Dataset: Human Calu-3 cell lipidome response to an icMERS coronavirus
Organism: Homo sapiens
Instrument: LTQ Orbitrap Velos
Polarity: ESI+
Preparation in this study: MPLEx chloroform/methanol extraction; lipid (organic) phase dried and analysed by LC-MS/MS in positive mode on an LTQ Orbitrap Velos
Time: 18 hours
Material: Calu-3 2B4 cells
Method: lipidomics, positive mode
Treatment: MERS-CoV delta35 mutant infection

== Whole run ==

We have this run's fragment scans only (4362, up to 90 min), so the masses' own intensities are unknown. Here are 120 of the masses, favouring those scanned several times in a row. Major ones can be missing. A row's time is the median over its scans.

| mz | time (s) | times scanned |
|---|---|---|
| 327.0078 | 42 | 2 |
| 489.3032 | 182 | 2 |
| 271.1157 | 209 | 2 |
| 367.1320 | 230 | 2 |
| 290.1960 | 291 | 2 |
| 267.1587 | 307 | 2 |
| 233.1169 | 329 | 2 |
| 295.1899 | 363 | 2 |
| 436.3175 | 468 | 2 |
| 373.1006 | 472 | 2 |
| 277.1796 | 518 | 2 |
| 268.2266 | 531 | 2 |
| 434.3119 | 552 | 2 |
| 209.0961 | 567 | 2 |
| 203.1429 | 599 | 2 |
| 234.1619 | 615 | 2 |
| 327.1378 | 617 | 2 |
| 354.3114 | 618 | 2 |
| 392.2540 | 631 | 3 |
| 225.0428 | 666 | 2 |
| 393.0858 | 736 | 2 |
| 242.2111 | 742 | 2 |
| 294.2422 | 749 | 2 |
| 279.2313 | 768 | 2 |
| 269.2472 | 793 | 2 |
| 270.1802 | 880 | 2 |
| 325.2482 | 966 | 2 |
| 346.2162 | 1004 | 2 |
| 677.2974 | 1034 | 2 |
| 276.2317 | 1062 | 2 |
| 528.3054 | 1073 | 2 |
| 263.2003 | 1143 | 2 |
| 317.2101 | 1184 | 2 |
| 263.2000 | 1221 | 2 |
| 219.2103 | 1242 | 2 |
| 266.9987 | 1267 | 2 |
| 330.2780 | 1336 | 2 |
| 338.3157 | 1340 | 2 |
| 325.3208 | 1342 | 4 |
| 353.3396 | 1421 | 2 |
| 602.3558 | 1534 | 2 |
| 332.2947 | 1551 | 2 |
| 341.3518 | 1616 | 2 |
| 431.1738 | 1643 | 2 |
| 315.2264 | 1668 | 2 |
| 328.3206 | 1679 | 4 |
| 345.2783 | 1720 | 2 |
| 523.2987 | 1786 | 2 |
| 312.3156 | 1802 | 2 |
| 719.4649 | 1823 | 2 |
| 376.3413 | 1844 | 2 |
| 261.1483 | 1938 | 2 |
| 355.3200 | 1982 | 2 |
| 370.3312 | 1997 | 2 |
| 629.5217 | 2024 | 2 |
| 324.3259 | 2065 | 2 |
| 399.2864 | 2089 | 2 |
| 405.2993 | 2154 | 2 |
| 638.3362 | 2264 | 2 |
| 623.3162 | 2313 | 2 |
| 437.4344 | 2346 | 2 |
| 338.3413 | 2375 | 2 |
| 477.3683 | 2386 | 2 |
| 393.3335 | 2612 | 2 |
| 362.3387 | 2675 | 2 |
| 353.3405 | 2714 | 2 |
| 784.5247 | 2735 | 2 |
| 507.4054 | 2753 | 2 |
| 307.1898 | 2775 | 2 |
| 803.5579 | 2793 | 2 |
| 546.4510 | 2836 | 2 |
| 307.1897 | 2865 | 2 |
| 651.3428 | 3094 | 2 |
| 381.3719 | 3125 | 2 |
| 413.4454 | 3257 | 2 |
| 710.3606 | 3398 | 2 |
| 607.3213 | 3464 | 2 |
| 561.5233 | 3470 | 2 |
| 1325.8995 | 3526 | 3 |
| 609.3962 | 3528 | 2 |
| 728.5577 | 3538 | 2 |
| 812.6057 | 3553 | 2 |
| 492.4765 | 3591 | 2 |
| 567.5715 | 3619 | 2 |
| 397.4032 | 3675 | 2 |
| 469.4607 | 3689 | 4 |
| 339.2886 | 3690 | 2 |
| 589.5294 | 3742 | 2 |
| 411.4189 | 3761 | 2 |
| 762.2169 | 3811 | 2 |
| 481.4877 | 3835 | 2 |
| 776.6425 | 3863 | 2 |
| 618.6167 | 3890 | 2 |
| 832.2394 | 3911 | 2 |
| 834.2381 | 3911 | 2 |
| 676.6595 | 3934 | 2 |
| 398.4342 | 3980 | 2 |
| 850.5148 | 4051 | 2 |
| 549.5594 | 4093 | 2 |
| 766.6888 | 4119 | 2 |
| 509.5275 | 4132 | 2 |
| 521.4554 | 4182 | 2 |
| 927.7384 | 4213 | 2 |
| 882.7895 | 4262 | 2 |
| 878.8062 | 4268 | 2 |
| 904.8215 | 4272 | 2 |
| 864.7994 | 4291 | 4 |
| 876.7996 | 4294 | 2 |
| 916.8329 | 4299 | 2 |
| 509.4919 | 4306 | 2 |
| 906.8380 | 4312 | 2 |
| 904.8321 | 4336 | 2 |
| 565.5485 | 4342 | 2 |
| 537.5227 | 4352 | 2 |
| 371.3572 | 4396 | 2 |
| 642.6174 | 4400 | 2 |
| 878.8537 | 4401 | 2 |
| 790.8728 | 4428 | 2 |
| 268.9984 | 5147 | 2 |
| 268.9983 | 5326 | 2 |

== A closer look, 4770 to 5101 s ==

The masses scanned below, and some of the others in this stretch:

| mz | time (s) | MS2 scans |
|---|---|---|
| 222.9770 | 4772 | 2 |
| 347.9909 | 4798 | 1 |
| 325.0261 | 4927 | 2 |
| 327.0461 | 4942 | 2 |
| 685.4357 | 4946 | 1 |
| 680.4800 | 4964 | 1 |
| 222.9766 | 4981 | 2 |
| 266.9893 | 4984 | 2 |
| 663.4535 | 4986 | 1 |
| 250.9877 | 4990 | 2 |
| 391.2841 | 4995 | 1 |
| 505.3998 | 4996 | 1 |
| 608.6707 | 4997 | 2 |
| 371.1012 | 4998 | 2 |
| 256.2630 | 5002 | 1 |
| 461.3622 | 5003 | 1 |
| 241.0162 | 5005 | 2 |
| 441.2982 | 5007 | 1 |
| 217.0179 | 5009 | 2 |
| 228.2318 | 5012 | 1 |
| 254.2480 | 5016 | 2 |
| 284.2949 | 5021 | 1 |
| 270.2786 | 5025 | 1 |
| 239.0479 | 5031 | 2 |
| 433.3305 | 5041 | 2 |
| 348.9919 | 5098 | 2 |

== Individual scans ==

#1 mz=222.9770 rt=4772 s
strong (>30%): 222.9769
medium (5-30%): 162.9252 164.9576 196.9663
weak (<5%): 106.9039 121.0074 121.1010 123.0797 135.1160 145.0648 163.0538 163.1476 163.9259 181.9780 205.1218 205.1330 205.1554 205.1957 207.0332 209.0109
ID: Reads as inorganic or metal-containing ion. Confidence 0.80.

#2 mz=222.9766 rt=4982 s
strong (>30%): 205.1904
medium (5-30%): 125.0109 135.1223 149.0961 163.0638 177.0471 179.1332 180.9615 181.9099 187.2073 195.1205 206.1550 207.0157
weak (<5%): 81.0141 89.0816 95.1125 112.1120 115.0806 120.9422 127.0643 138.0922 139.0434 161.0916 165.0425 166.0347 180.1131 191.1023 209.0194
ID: Reads as inorganic or metal-containing ion. A better scan would help confirm this. Confidence 0.78.

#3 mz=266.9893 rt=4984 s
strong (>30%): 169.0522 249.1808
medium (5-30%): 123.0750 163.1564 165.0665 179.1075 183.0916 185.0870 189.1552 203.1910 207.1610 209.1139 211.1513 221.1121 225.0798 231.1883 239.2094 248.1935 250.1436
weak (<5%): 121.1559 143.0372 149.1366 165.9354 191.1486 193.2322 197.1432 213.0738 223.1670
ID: Reads as inorganic or metal-containing ion. A better scan would help confirm this. Confidence 0.78.

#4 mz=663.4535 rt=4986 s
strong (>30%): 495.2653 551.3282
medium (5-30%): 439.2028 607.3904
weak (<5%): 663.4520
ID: Tentatively Tris(2,4-di-tert-butylphenyl)phosphate, CC(C)(C)c1ccc(OP(=O)(Oc2ccc(C(C)(C)C)cc2C(C)(C)C)Oc2ccc(C(C)(C)C)cc2C(C)(C)C)c(C(C)(C)C)c1 (C42H63O4P, [M+H]+). Confidence 0.54. Likely class: Organic phosphoric acids and derivatives.
Fragment ions: 663.4520 = C42H64O4P+ precursor; 607.3904 = C38H56O4P+; 551.3282 = C34H48O4P+; 495.2653 = C30H40O4P+; 439.2028 = C26H32O4P+
Possible structures for C42H63O4P [M+H]+ (probability): Tris(2,4-di-tert-butylphenyl)phosphate, CC(C)(C)c1ccc(OP(=O)(Oc2ccc(C(C)(C)C)cc2C(C)(C)C)Oc2ccc(C(C)(C)C)cc2C(C)(C)C)c(C(C)(C)C)c1 (54%); tris(3,5-ditert-butylphenyl) phosphate, CC(C)(C)c1cc(OP(=O)(Oc2cc(C(C)(C)C)cc(C(C)(C)C)c2)Oc2cc(C(C)(C)C)cc(C(C)(C)C)c2)cc(C(C)(C)C)c1 (4%); not listed (42%)

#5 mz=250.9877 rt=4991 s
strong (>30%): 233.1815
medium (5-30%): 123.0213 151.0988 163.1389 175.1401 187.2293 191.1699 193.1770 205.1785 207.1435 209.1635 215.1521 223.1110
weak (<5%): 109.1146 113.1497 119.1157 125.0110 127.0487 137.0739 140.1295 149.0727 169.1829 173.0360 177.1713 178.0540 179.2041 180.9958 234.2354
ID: Reads as inorganic or metal-containing ion. A better scan would help confirm this. Confidence 0.78.

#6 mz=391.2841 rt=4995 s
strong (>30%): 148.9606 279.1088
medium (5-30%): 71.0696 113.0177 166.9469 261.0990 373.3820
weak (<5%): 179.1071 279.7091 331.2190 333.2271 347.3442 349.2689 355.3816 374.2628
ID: Ion formula C24H39O4+; adduct and structure open. A better scan would help confirm this. Much of the strong signal is not assigned to this ion.

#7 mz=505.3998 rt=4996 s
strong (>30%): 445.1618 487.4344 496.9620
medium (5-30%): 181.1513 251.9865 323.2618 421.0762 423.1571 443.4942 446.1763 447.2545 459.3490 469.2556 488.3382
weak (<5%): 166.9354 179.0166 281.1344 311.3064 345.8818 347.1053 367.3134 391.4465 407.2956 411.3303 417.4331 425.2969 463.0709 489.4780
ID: Best ion formula, uncertain: C30H53N2O4+. A better scan would help confirm this. Much of the strong signal is not assigned to this ion.

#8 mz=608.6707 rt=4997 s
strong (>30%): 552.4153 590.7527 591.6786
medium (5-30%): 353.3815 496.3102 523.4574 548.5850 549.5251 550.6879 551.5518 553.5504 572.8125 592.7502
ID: Reads as inorganic or metal-containing ion. Confidence 0.80.

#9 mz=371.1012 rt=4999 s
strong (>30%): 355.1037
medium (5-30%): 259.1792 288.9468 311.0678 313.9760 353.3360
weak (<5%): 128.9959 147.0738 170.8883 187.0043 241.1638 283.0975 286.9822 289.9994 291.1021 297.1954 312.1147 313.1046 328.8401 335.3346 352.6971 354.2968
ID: Reads as siloxane background ion. A better scan would help confirm this. Confidence 0.93.

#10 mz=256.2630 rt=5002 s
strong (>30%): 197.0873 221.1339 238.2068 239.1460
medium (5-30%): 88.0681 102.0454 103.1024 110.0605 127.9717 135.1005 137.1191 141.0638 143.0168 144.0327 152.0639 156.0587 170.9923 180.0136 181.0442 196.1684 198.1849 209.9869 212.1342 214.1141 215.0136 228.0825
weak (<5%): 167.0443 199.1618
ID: Best ion formula, uncertain: C16H34NO+.

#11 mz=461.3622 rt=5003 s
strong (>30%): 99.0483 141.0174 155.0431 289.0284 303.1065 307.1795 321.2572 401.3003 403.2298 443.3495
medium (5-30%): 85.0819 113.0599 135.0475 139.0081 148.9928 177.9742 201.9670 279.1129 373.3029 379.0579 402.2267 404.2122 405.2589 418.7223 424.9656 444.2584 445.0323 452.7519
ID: Best ion formula, uncertain: C29H49O4+. Much of the strong signal is not assigned to this ion.

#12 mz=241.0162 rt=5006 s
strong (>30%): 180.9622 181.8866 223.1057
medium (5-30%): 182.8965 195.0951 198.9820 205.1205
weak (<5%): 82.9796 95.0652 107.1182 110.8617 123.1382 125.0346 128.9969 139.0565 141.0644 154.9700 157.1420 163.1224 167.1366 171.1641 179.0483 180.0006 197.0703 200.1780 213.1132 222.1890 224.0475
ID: Reads as inorganic or metal-containing ion. A better scan would help confirm this. Confidence 0.78.

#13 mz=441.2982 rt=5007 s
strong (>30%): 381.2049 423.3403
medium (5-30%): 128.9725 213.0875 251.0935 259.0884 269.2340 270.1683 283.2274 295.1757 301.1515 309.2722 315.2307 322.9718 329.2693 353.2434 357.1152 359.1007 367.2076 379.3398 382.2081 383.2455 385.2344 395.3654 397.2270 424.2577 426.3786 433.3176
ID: Best ion formula, uncertain: C26H42NaO4+. A better scan would help confirm this.

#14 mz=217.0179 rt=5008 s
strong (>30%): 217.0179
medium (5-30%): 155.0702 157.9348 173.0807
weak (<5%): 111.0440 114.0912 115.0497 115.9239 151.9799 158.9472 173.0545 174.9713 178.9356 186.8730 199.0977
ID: By mass alone: 111.0440 C6H7O2+.

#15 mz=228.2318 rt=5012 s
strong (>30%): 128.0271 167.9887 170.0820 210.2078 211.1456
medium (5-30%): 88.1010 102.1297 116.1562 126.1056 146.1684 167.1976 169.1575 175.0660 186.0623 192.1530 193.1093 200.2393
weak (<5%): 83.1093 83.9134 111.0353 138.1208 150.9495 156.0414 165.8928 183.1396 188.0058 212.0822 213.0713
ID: Best ion formula, uncertain: C14H30NO+. Much of the strong signal is not assigned to this ion.

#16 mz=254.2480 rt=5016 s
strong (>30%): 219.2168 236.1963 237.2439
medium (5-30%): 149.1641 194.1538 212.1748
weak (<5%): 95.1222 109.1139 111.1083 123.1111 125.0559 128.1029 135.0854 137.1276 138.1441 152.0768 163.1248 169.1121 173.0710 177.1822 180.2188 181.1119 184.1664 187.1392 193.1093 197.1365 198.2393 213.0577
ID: Ion formula C16H32NO+; adduct and structure open. A better scan would help confirm this.

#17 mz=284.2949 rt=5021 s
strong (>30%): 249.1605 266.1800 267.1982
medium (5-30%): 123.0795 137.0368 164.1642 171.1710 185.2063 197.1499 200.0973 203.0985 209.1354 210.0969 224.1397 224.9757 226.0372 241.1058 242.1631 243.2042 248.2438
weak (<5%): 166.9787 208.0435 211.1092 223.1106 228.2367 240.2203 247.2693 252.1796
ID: Best ion formula, uncertain: C18H38NO+. A better scan would help confirm this. Much of the strong signal is not assigned to this ion.

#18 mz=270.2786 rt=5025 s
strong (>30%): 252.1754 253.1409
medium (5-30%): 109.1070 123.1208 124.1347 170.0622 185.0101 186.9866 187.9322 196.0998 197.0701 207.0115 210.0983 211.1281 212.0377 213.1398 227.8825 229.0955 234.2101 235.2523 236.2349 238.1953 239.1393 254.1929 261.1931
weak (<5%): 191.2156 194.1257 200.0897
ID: Best ion formula, uncertain: C17H36NO+. Much of the strong signal is not assigned to this ion.

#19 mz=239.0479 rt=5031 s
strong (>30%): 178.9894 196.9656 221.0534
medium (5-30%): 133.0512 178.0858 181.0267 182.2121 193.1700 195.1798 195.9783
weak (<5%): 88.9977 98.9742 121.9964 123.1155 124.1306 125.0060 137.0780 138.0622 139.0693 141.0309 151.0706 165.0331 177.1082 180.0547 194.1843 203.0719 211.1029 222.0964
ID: Reads as inorganic or metal-containing ion. A better scan would help confirm this. Confidence 0.73.

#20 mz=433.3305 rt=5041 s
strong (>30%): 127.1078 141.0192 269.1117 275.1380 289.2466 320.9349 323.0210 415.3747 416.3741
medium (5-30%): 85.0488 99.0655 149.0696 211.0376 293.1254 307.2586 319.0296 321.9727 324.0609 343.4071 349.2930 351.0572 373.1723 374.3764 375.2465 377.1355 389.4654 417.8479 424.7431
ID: Best ion formula, uncertain: C27H45O4+. Much of the strong signal is not assigned to this ion.

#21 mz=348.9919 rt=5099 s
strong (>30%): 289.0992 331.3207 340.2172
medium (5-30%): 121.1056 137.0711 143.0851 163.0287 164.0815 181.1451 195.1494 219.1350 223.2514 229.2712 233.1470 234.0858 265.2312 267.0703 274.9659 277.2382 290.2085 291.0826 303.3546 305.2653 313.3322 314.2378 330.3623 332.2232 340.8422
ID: By mass alone: 143.0851 C11H11+, 137.0711 C7H9N2O+.

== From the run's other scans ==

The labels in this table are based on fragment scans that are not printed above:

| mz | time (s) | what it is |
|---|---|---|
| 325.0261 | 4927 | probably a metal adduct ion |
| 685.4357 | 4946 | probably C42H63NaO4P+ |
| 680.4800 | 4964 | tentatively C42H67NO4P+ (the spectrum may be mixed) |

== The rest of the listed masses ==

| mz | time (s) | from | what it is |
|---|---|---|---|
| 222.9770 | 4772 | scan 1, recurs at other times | probably an inorganic or metal-containing ion (perhaps background, or a peak's tail) |
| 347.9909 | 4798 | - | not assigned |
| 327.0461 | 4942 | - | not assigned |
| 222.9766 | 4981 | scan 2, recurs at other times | probably an inorganic or metal-containing ion (perhaps background, or a peak's tail) |
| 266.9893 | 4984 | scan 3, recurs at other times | probably an inorganic or metal-containing ion (perhaps background, or a peak's tail) |
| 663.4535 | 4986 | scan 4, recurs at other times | tentatively Tris(2,4-di-tert-butylphenyl)phosphate, C42H63O4P [M+H]+, usually a lab contaminant (perhaps background, or a peak's tail) |
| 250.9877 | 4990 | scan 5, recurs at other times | probably an inorganic or metal-containing ion (perhaps background, or a peak's tail) |
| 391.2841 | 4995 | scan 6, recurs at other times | probably C24H39O4+ (the spectrum may be mixed) (perhaps background, or a peak's tail) |
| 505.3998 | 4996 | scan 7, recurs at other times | tentatively C30H53N2O4+ (the spectrum may be mixed) (perhaps background, or a peak's tail) |
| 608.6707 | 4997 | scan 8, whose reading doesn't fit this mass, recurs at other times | not assigned (perhaps background, or a peak's tail) |
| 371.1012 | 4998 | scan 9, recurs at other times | probably a siloxane background ion (perhaps background, or a peak's tail) |
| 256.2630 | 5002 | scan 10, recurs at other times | tentatively C16H34NO+ (perhaps background, or a peak's tail) |
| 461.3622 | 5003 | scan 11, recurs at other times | tentatively C29H49O4+ (the spectrum may be mixed) (perhaps background, or a peak's tail) |
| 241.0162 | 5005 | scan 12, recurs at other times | probably an inorganic or metal-containing ion (perhaps background, or a peak's tail) |
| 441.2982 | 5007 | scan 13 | tentatively C26H42NaO4+ |
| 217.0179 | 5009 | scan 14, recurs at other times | not assigned (perhaps background, or a peak's tail) |
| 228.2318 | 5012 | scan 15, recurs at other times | tentatively C14H30NO+ (the spectrum may be mixed) (perhaps background, or a peak's tail) |
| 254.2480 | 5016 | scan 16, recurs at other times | probably C16H32NO+ (perhaps background, or a peak's tail) |
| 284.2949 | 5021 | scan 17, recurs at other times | tentatively C18H38NO+ (the spectrum may be mixed) (perhaps background, or a peak's tail) |
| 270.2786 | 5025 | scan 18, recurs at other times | tentatively C17H36NO+ (the spectrum may be mixed) (perhaps background, or a peak's tail) |
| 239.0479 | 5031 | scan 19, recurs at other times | probably an inorganic or metal-containing ion (perhaps background, or a peak's tail) |
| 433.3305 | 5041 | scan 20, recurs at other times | tentatively C27H45O4+ (the spectrum may be mixed) (perhaps background, or a peak's tail) |
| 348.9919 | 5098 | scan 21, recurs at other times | not assigned (perhaps background, or a peak's tail) |